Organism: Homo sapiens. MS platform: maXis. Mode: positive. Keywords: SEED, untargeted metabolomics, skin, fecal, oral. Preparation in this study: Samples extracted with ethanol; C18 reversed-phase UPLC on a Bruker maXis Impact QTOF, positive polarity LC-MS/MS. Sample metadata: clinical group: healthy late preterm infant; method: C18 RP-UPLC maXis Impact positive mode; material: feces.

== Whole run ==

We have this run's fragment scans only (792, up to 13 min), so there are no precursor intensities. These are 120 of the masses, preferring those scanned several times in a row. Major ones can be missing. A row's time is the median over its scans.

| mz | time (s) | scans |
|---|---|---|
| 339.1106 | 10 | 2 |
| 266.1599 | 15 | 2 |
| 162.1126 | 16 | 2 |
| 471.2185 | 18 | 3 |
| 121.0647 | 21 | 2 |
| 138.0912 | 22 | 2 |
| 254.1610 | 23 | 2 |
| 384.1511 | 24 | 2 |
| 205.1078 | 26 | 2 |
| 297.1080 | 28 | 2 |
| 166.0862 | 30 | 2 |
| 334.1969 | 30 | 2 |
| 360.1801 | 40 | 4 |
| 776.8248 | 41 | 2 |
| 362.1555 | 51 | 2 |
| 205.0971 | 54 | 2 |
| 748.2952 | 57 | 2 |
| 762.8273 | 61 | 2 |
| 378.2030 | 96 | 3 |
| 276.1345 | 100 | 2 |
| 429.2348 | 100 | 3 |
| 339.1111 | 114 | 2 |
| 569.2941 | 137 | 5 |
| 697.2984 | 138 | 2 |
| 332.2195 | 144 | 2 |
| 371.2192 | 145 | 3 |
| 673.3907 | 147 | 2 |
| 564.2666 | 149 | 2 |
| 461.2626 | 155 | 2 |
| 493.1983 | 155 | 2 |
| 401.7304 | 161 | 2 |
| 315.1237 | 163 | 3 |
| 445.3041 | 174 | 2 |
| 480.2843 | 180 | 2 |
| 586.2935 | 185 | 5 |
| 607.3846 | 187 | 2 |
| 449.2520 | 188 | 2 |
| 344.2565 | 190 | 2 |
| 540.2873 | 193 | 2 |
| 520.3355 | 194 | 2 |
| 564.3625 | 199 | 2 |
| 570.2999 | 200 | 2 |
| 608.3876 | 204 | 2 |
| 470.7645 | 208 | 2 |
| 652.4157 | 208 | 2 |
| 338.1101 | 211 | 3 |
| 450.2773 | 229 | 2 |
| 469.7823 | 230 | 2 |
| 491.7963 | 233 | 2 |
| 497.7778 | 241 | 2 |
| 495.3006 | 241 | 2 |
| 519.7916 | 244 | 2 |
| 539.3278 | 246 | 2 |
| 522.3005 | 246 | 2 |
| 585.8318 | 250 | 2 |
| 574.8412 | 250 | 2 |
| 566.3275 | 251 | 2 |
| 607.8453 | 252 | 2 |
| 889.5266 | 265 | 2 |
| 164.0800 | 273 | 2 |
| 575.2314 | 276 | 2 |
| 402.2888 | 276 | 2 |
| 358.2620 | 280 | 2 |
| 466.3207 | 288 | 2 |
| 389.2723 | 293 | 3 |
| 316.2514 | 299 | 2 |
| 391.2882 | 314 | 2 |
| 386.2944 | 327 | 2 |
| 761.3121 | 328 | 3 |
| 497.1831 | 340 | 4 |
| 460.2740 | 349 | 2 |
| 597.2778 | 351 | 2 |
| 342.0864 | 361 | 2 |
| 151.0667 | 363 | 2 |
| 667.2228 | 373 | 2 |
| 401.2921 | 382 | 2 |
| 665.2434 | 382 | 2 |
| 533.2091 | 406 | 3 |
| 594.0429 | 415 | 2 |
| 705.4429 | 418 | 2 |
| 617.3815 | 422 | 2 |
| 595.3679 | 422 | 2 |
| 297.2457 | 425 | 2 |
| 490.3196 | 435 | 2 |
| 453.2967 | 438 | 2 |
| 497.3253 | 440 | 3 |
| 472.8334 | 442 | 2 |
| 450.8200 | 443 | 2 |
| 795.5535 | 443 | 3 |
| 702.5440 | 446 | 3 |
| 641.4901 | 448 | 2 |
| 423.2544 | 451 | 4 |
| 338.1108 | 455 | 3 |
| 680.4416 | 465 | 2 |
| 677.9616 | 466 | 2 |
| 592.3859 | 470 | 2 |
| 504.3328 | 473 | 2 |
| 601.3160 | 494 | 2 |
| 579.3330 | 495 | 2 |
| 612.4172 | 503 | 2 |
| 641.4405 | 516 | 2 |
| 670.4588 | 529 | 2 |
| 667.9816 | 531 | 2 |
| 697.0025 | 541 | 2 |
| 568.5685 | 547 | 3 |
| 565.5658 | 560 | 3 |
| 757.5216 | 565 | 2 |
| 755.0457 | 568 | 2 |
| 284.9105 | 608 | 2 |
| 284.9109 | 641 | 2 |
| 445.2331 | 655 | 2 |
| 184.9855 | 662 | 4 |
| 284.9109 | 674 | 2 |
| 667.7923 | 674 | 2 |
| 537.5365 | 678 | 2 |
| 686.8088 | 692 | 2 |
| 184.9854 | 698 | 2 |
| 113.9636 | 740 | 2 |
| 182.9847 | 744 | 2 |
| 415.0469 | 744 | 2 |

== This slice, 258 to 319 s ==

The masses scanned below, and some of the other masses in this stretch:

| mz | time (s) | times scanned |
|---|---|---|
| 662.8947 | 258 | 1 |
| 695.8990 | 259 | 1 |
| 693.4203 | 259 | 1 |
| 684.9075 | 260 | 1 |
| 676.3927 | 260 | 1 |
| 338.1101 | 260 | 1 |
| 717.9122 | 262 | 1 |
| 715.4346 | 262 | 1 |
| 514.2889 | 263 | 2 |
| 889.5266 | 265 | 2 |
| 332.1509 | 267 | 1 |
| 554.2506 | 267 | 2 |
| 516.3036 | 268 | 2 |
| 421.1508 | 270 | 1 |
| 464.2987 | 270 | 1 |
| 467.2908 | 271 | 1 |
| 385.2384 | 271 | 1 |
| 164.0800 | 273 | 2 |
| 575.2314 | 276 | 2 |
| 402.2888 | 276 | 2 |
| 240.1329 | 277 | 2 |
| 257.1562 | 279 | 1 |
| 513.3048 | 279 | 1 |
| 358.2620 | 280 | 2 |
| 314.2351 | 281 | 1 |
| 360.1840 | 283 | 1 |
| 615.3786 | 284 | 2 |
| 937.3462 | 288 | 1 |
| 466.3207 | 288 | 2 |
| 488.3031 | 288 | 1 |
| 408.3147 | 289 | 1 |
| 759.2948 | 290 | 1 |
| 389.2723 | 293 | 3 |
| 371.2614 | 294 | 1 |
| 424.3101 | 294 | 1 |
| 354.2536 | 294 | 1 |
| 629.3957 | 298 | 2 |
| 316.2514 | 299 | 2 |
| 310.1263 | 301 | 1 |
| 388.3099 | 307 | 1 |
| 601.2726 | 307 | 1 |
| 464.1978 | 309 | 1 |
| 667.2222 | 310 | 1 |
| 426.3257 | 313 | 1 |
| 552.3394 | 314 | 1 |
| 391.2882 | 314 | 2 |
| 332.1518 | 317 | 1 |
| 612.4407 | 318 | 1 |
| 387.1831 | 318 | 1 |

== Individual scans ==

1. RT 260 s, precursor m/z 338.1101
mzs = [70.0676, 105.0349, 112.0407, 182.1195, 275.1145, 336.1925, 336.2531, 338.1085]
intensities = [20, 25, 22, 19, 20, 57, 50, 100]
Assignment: Best ion formula, uncertain: C18H18NaO5+. What was isolated is the M+1 isotope of that ion.

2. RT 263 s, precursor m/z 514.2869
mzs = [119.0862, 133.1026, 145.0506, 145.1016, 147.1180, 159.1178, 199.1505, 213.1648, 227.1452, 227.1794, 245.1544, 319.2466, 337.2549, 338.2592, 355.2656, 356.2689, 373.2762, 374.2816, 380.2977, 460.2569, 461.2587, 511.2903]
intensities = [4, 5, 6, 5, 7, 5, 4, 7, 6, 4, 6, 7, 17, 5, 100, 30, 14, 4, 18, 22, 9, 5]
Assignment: Best ion formula, uncertain: C26H44NO7S+. A better scan would help confirm this.
Annotated peaks:
- 460.2569 = C26H38NO4S+
- 380.2977 = C23H42NOS+
- 245.1544 = C16H21O2+
- 227.1794 = C17H23+
- 227.1452 = C16H19O+
- 213.1648 = C16H21+
- 159.1178 = C12H15+
- 147.1180 = C11H15+
- 145.1016 = C11H13+
- 145.0506 = C6H9O4+
- 133.1026 = C10H13+
- 119.0862 = C9H11+

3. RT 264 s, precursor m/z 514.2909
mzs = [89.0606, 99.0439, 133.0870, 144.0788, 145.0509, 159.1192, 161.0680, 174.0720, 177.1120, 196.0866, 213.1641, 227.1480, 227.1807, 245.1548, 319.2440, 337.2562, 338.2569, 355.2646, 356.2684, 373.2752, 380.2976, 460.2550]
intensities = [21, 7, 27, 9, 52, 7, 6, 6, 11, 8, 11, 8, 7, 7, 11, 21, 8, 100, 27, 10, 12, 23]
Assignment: Best ion formula, uncertain: C26H44NO7S+. A better scan would help confirm this.
Annotated peaks:
- 460.2550 = C26H38NO4S+
- 380.2976 = C23H42NOS+
- 245.1548 = C16H21O2+
- 227.1807 = C17H23+
- 227.1480 = C13H23OS+
- 213.1641 = C16H21+
- 159.1192 = C12H15+
- 145.0509 = C6H9O4+
- 99.0439 = C5H7O2+

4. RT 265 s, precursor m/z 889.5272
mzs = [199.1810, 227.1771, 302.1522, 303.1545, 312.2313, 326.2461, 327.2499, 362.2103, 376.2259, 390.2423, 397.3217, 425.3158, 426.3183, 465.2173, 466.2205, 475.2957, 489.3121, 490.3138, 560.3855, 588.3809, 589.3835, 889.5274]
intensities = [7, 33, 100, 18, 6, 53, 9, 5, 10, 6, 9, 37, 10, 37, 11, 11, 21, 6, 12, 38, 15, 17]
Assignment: Tentatively CC(C)CC(N)C(=O)NC(CC(C)C)C(=O)NC(C(=O)NC(C(=O)NC(Cc1ccc(O)cc1)C(=O)N1CCCC1C(=O)NC(Cc1c[nH]c2ccccc12)C(=O)O)C(C)C)C(C)C or a related isomer (C47H68N8O9, [M+H]+). Class: Polypeptides.
Annotated peaks:
- 889.5274 = C47H69N8O9+ (precursor)
- 326.2461 = C17H32N3O3+
- 302.1522 = C16H20N3O3+
- 227.1771 = C12H23N2O2+
- 199.1810 = C11H23N2O+

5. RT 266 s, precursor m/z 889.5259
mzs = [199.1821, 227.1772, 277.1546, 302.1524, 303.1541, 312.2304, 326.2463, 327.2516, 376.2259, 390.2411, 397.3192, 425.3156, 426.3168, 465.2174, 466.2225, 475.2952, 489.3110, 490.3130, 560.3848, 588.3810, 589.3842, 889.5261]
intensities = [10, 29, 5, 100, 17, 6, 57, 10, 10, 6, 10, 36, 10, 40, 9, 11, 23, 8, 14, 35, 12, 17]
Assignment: Tentatively CC(C)CC(N)C(=O)NC(CC(C)C)C(=O)NC(C(=O)NC(C(=O)NC(Cc1ccc(O)cc1)C(=O)N1CCCC1C(=O)NC(Cc1c[nH]c2ccccc12)C(=O)O)C(C)C)C(C)C or a related isomer (C47H68N8O9, [M+H]+). Class: Polypeptides.
Annotated peaks:
- 889.5261 = C47H69N8O9+ (precursor)
- 312.2304 = C16H30N3O3+
- 227.1772 = C12H23N2O2+
- 199.1821 = C11H23N2O+

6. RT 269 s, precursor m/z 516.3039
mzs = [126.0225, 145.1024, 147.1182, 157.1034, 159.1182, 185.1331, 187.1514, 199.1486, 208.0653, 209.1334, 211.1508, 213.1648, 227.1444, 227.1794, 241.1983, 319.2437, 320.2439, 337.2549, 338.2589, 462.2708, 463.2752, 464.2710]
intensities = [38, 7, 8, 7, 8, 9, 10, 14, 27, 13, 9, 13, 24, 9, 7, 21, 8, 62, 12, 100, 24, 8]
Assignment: Likely formula C26H45NO7S ([M+H]+, ion C26H46NO7S+). Class: Steroids and steroid derivatives. A better scan would help confirm this.
Annotated peaks:
- 464.2710 = C22H42NO7S+
- 462.2708 = C26H40NO4S+
- 319.2437 = C24H31+
- 227.1794 = C17H23+
- 227.1444 = C16H19O+
- 213.1648 = C16H21+
- 209.1334 = C16H17+
- 208.0653 = C7H14NO4S+
- 199.1486 = C15H19+
- 185.1331 = C14H17+
- 159.1182 = C12H15+
- 157.1034 = C12H13+
- 147.1182 = C11H15+
- 145.1024 = C11H13+
- 126.0225 = C2H8NO3S+
Chance of each structure for C26H45NO7S [M+H]+:
- CC(C(O)CC(=O)NCCS(=O)(=O)O)C1CCC2C3C(O)CC4CC(O)CCC4(C)C3CCC12C (in silico) (16%)
- other (84%)

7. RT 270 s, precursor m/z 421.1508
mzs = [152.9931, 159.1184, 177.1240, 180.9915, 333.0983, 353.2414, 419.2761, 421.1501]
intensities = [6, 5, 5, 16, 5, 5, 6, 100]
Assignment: Best ion formula, uncertain: C19H26NaO9+. A better scan would help confirm this.
Annotated peaks:
- 421.1501 = C19H26NaO9+ (precursor)
- 159.1184 = C12H15+

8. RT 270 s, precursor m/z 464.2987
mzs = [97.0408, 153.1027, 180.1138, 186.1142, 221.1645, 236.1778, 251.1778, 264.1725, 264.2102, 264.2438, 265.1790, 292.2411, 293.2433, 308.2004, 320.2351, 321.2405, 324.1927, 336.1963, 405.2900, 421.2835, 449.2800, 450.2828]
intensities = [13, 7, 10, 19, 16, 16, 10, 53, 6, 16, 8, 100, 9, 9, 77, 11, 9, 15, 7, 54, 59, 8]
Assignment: Best ion formula, uncertain: C26H42NO6+. A better scan would help confirm this.
Annotated peaks:
- 265.1790 = C16H25O3+
- 186.1142 = C9H16NO3+
Chance of each structure for C26H41NO6 [M+H]+:
- 7-oxo-glycodeoxycholate, CC(CCC(=O)NCC(=O)O)C1CCC2C3C(=O)CC4CC(O)CCC4(C)C3CC(O)C12C (31%)
- other (69%)

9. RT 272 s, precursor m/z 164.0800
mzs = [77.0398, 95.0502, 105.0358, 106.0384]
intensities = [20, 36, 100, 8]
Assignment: The ion is C10H11O2+. What was isolated is the M+1 isotope of that ion.

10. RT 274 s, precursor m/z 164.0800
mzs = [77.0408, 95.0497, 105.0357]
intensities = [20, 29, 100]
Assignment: Likely formula C10H10O2 ([M+H]+, ion C10H11O2+). What was isolated is the M+1 isotope of that ion.

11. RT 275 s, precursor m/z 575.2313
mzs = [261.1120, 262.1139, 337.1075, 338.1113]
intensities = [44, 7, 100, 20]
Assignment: Best ion formula, uncertain: C31H36NaO9+.

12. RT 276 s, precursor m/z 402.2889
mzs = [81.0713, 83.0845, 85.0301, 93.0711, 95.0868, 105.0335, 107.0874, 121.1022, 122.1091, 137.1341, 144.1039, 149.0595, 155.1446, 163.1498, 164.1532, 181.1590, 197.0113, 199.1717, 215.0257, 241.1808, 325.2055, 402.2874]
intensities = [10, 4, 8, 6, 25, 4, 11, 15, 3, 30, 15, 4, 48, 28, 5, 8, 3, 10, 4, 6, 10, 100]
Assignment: Likely formula C21H39NO6 ([M+H]+, ion C21H40NO6+). A better scan would help confirm this.
Annotated peaks:
- 402.2874 = C21H40NO6+ (precursor)
- 325.2055 = C18H29O5+
- 241.1808 = C14H25O3+
- 199.1717 = C12H23O2+
- 181.1590 = C12H21O+
- 163.1498 = C12H19+
- 155.1446 = C10H19O+
- 149.0595 = C9H9O2+
- 144.1039 = C7H14NO2+
- 137.1341 = C10H17+
- 121.1022 = C9H13+
- 107.0874 = C8H11+
- 105.0335 = C7H5O+
- 95.0868 = C7H11+
- 93.0711 = C7H9+
- 85.0301 = C4H5O2+
- 83.0845 = C6H11+
- 81.0713 = C6H9+

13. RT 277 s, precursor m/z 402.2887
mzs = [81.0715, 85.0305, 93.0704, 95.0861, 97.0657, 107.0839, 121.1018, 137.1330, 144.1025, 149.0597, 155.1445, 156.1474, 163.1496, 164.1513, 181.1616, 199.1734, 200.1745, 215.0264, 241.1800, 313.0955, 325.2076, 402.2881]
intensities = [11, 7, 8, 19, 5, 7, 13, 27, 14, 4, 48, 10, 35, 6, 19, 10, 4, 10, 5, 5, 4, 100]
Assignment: Likely formula C21H39NO6 ([M+H]+, ion C21H40NO6+). A better scan would help confirm this.
Annotated peaks:
- 402.2881 = C21H40NO6+ (precursor)
- 241.1800 = C14H25O3+
- 181.1616 = C12H21O+
- 163.1496 = C12H19+
- 155.1445 = C10H19O+
- 149.0597 = C9H9O2+
- 144.1025 = C7H14NO2+
- 137.1330 = C10H17+
- 121.1018 = C9H13+
- 97.0657 = C6H9O+
- 95.0861 = C7H11+
- 93.0704 = C7H9+
- 85.0305 = C4H5O2+
- 81.0715 = C6H9+

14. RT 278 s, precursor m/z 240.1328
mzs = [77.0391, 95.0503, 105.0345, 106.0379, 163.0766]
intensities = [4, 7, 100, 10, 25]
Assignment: Likely formula C13H18O4 ([M+H]+, ion C13H19O4+). Class: Benzene and substituted derivatives. What was isolated is the M+1 isotope of that ion.

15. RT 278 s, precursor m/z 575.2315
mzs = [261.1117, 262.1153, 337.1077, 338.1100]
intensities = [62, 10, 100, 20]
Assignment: Best ion formula, uncertain: C31H36NaO9+.

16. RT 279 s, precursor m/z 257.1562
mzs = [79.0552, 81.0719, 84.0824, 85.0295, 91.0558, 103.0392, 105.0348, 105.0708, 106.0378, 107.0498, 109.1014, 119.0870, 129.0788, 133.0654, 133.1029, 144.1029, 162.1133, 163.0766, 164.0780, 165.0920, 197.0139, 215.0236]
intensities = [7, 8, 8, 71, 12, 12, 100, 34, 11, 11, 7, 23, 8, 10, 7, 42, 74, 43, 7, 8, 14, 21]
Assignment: Best ion formula, uncertain: C17H21O2+. A better scan would help confirm this.
Annotated peaks:
- 165.0920 = C10H13O2+
- 163.0766 = C10H11O2+
- 133.1029 = C10H13+
- 133.0654 = C9H9O+
- 119.0870 = C9H11+
- 109.1014 = C8H13+
- 107.0498 = C7H7O+
- 105.0708 = C8H9+
- 105.0348 = C7H5O+
- 91.0558 = C7H7+
- 85.0295 = C4H5O2+
- 81.0719 = C6H9+
- 79.0552 = C6H7+

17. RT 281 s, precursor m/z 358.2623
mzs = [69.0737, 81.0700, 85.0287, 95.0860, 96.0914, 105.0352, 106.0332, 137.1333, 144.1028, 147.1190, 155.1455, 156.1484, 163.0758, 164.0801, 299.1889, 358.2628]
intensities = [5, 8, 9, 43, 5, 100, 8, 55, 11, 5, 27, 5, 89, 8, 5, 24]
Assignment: Likely formula C19H35NO5 ([M+H]+, ion C19H36NO5+). A better scan would help confirm this.
Annotated peaks:
- 358.2628 = C19H36NO5+ (precursor)
- 299.1889 = C16H27O5+
- 163.0758 = C10H11O2+
- 155.1455 = C10H19O+
- 147.1190 = C11H15+
- 144.1028 = C7H14NO2+
- 137.1333 = C10H17+
- 105.0352 = C7H5O+
- 95.0860 = C7H11+
- 85.0287 = C4H5O2+
- 81.0700 = C6H9+

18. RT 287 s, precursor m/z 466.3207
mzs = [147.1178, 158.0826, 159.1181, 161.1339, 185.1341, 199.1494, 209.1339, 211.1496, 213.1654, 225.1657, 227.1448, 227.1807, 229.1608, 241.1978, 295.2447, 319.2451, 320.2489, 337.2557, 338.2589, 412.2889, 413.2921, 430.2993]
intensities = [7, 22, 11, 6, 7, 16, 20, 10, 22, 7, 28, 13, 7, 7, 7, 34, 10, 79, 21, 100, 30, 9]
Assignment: Tentatively glycocholic acid, CC(CCC(=O)NCC(=O)O)C1CCC2C3C(O)CC4CC(O)CCC4(C)C3CC(O)C12C (C26H43NO6, [M+H]+). Class: Steroids and steroid derivatives.
Annotated peaks:
- 430.2993 = C26H40NO4+
- 412.2889 = C26H38NO3+
- 337.2557 = C24H33O+
- 319.2451 = C24H31+
- 241.1978 = C18H25+
- 229.1608 = C16H21O+
- 227.1807 = C17H23+
- 227.1448 = C16H19O+
- 225.1657 = C17H21+
- 213.1654 = C16H21+
- 211.1496 = C16H19+
- 209.1339 = C16H17+
- 199.1494 = C15H19+
- 185.1341 = C14H17+
- 161.1339 = C12H17+
- 159.1181 = C12H15+
- 158.0826 = C7H12NO3+
- 147.1178 = C11H15+
Chance of each structure for C26H43NO6 [M+H]+:
- glycocholic acid, CC(CCC(=O)NCC(=O)O)C1CCC2C3C(O)CC4CC(O)CCC4(C)C3CC(O)C12C (70%)
- CC(CCC(=O)NCC(=O)O)C1CCC2C3(O)CCC4CC(O)CCC4(C)C3CC(O)C12C (6%)
- other (24%)

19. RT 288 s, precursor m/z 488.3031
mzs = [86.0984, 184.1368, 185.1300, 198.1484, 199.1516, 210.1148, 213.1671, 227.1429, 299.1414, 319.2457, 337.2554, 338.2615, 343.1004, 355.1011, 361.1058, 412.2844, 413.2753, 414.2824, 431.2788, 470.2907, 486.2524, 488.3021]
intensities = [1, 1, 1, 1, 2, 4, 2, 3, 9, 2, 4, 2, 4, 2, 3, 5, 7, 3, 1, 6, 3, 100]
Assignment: Comes out with scan 18, and the two masses fit one molecule, C26H43NO6, as [M+H]+ there and [M+Na]+ here. Tentatively glycocholic acid, CC(CCC(=O)NCC(=O)O)C1CCC2C3C(O)CC4CC(O)CCC4(C)C3CC(O)C12C or a related isomer (C26H43NO6, [M+Na]+). A better scan would help confirm this.
Annotated peaks:
- 488.3021 = C26H43NNaO6+ (precursor)
- 470.2907 = C26H41NNaO5+
- 413.2753 = C26H37O4+
- 319.2457 = C24H31+
- 213.1671 = C16H21+
- 210.1148 = C11H16NO3+
- 199.1516 = C15H19+
- 86.0984 = C5H12N+

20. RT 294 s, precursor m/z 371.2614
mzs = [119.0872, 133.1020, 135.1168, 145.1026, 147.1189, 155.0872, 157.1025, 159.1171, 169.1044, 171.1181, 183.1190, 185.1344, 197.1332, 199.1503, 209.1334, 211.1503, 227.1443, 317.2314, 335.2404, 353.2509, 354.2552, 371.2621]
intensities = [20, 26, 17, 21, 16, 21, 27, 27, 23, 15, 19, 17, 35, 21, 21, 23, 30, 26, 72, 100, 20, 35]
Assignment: Tentatively 3-Dehydrocholic acid, CC(CCC(=O)O)C1CCC2C3C(O)CC4CC(=O)CCC4(C)C3CC(O)C12C or a related isomer (C24H38O5, [M+H-2H2O]+). Class: Steroids and steroid derivatives.
Annotated peaks:
- 371.2621 = C24H35O3+ (precursor)
- 353.2509 = C24H33O2+
- 335.2404 = C24H31O+
- 317.2314 = C24H29+
- 227.1443 = C16H19O+
- 211.1503 = C16H19+
- 209.1334 = C16H17+
- 199.1503 = C15H19+
- 197.1332 = C15H17+
- 185.1344 = C14H17+
- 183.1190 = C14H15+
- 171.1181 = C13H15+
- 159.1171 = C12H15+
- 157.1025 = C12H13+
- 155.0872 = C12H11+
- 147.1189 = C11H15+
- 145.1026 = C11H13+
- 135.1168 = C10H15+
- 133.1020 = C10H13+
- 119.0872 = C9H11+
Chance of each structure for C24H38O5 [M+H-2H2O]+:
- 3-Dehydrocholic acid, CC(CCC(=O)O)C1CCC2C3C(O)CC4CC(=O)CCC4(C)C3CC(O)C12C (20%)
- other (80%)

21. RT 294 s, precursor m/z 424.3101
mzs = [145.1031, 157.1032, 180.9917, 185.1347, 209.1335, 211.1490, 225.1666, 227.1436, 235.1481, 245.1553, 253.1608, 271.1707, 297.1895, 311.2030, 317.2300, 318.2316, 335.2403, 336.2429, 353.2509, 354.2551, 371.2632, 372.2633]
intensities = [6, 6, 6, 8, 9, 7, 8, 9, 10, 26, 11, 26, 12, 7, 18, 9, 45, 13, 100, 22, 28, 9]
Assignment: Comes out with scan 20, and the two masses fit one molecule, C24H38O5, as [M+H-2H2O]+ there and [M+NH4]+ here. Going by this scan only: Tentatively 7-Ketodeoxycholic acid, CC(CCC(=O)O)C1CCC2C3C(=O)CC4CC(O)CCC4(C)C3CC(O)C12C (C24H38O5, [M+NH4]+). Class: Steroids and steroid derivatives.
Annotated peaks:
- 371.2632 = C24H35O3+
- 353.2509 = C24H33O2+
- 335.2403 = C24H31O+
- 311.2030 = C21H27O2+
- 227.1436 = C16H19O+
- 225.1666 = C17H21+
- 211.1490 = C16H19+
- 209.1335 = C16H17+
- 185.1347 = C14H17+
- 157.1032 = C12H13+
- 145.1031 = C11H13+
Chance of each structure for C24H38O5 [M+NH4]+:
- 7-Ketodeoxycholic acid, CC(CCC(=O)O)C1CCC2C3C(=O)CC4CC(O)CCC4(C)C3CC(O)C12C (66%)
- other (34%)

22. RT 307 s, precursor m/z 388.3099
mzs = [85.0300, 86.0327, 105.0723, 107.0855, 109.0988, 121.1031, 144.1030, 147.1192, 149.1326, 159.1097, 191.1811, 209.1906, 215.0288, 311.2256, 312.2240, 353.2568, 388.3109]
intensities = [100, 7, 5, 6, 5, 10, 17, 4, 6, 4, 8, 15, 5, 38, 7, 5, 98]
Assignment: Tentatively the lipid CAR 14:0;O (C21H41NO5, [M+H]+).
Annotated peaks:
- 388.3109 = C21H42NO5+ (precursor)
- 311.2256 = C18H31O4+
- 209.1906 = C14H25O+
- 191.1811 = C14H23+
- 149.1326 = C11H17+
- 147.1192 = C11H15+
- 144.1030 = C7H14NO2+
- 121.1031 = C9H13+
- 107.0855 = C8H11+
- 105.0723 = C8H9+
- 85.0300 = C4H5O2+

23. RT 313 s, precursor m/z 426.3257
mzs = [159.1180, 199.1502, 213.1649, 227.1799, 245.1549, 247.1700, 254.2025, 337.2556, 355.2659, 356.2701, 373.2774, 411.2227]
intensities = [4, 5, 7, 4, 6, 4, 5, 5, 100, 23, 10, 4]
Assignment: Likely formula C24H40O5 ([M+NH4]+, ion C24H44NO5+). Class: Steroids and steroid derivatives. A better scan would help confirm this.
Annotated peaks:
- 373.2774 = C24H37O3+
- 355.2659 = C24H35O2+
- 337.2556 = C24H33O+
- 227.1799 = C17H23+
- 213.1649 = C16H21+
- 199.1502 = C15H19+
- 159.1180 = C12H15+
Chance of each structure for C24H40O5 [M+NH4]+:
- Muricholic acid, CC(CCC(=O)O)C1CCC2C3C(O)C(O)C4CC(O)CCC4(C)C3CCC12C (23%)
- cholic acid, CC(CCC(=O)O)C1CCC2C3C(O)CC4CC(O)CCC4(C)C3CC(O)C12C (8%)
- CC(CCC(=O)O)C1CC2C3C(O)CC4CC(O)CCC4(C)C3CC(O)C2(C)C1 (3%)
- 1beta,3alpha,7alpha-Trihydroxy-5beta-cholan-24-oic Acid, CC(CCC(=O)O)C1CCC2C3C(O)CC4CC(O)CC(O)C4(C)C3CCC12C (3%)
- other (63%)

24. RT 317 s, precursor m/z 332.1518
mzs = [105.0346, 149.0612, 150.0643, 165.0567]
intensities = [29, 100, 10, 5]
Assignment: Likely Diethylene glycol dibenzoate, O=C(OCCOCCOC(=O)c1ccccc1)c1ccccc1 (C18H18O5, [M+NH4]+). A better scan would help confirm this.
Annotated peaks:
- 165.0567 = C9H9O3+ (*OCCOC(=O)c1ccccc1)
- 149.0612 = C9H9O2+ (*CCOC(=O)c1ccccc1)
- 105.0346 = C7H5O+ benzoyl
Chance of each structure for C18H18O5 [M+NH4]+:
- Diethylene glycol dibenzoate, O=C(OCCOCCOC(=O)c1ccccc1)c1ccccc1 (75%)
- other (25%)

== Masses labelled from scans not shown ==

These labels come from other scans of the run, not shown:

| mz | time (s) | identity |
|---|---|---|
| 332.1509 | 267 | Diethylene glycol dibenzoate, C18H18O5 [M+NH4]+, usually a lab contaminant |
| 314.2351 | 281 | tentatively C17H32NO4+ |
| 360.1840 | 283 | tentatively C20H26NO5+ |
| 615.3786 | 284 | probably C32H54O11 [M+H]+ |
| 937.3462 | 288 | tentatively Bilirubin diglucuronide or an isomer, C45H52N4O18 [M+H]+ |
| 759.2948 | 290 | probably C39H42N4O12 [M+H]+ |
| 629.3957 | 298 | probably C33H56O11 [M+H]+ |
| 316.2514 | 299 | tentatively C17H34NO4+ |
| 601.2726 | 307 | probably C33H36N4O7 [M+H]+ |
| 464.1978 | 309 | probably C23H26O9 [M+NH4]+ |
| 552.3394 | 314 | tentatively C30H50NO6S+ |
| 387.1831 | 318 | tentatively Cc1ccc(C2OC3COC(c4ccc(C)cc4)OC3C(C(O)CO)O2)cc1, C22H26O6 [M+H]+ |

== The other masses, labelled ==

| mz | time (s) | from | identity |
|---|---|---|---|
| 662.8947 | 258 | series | likely a PEG-type polymer or detergent, in a series with steps of C2H4O |
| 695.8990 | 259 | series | likely a PEG-type polymer or detergent, in a series with steps of C2H4O |
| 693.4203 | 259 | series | likely a PEG-type polymer or detergent, in a series with steps of C2H4O |
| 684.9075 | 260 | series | likely a PEG-type polymer or detergent, in a series with steps of C2H4O |
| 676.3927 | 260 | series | likely a PEG-type polymer or detergent, in a series with steps of C2H4O |
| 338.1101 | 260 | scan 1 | perhaps an isotope peak of C18H18NaO5+ |
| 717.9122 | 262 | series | likely a PEG-type polymer or detergent, in a series with steps of C2H4O |
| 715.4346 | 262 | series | likely a PEG-type polymer or detergent, in a series with steps of C2H4O |
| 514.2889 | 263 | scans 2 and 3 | tentatively C26H44NO7S+ |
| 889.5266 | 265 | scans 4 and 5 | tentatively CC(C)CC(N)C(=O)NC(CC(C)C)C(=O)NC(C(=O)NC(C(=O)NC(Cc1ccc(O)cc1)C(=O)N1CCCC1C(=O)NC(Cc1c[nH]c2ccccc12)C(=O)O)C(C)C)C(C)C or an isomer, C47H68N8O9 [M+H]+ |
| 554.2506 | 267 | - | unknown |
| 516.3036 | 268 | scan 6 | probably C26H45NO7S [M+H]+ |
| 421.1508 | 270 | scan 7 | tentatively C19H26NaO9+ |
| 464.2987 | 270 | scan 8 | tentatively C26H42NO6+ |
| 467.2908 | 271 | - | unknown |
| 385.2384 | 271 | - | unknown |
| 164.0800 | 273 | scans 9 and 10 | perhaps an isotope peak of C10H11O2+ |
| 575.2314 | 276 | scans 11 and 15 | tentatively C31H36NaO9+ |
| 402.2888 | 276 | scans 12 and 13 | probably C21H39NO6 [M+H]+ |
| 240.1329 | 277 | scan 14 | perhaps an isotope peak of C13H19O4+ |
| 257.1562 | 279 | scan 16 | tentatively C17H21O2+ |
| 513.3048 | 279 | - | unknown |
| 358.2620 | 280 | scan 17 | probably C19H35NO5 [M+H]+ |
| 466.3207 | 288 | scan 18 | tentatively glycocholic acid, C26H43NO6 [M+H]+ |
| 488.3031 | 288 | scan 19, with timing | probably [M+Na]+ of the molecule that gives 466.3207 (tentatively glycocholic acid) |
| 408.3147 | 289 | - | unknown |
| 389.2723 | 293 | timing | probably [M+H-H2O]+ of the molecule that gives 424.3101 (tentatively 7-Ketodeoxycholic acid) |
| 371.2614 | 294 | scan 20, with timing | tentatively 3-Dehydrocholic acid or an isomer, C24H38O5 [M+H-2H2O]+, though it may just be [M+H-2H2O]+ of the molecule that gives 424.3101 (tentatively 7-Ketodeoxycholic acid) |
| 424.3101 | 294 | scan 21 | tentatively 7-Ketodeoxycholic acid, C24H38O5 [M+NH4]+ |
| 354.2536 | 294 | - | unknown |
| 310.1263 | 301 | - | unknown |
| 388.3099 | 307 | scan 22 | tentatively CAR 14:0;O, C21H41NO5 [M+H]+ |
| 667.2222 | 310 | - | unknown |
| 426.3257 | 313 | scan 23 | probably C24H40O5 [M+NH4]+ |
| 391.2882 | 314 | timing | probably [M+H-H2O]+ of the molecule that gives 426.3257 (C24H40O5) |
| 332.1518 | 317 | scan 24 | likely Diethylene glycol dibenzoate, C18H18O5 [M+NH4]+, usually a lab contaminant |
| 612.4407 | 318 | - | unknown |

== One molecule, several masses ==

- At 288 s, 2 masses probably come from one molecule, tentatively glycocholic acid (C26H43NO6): 466.3207 [M+H]+ and 488.3031 [M+Na]+.
- At 294 s, 2 masses probably come from one molecule, tentatively 7-Ketodeoxycholic acid (C24H38O5): 424.3101 [M+NH4]+ and 389.2723 [M+H-H2O]+.
- At 313 s, 2 masses probably come from one molecule, C24H40O5: 426.3257 [M+NH4]+ and 391.2882 [M+H-H2O]+.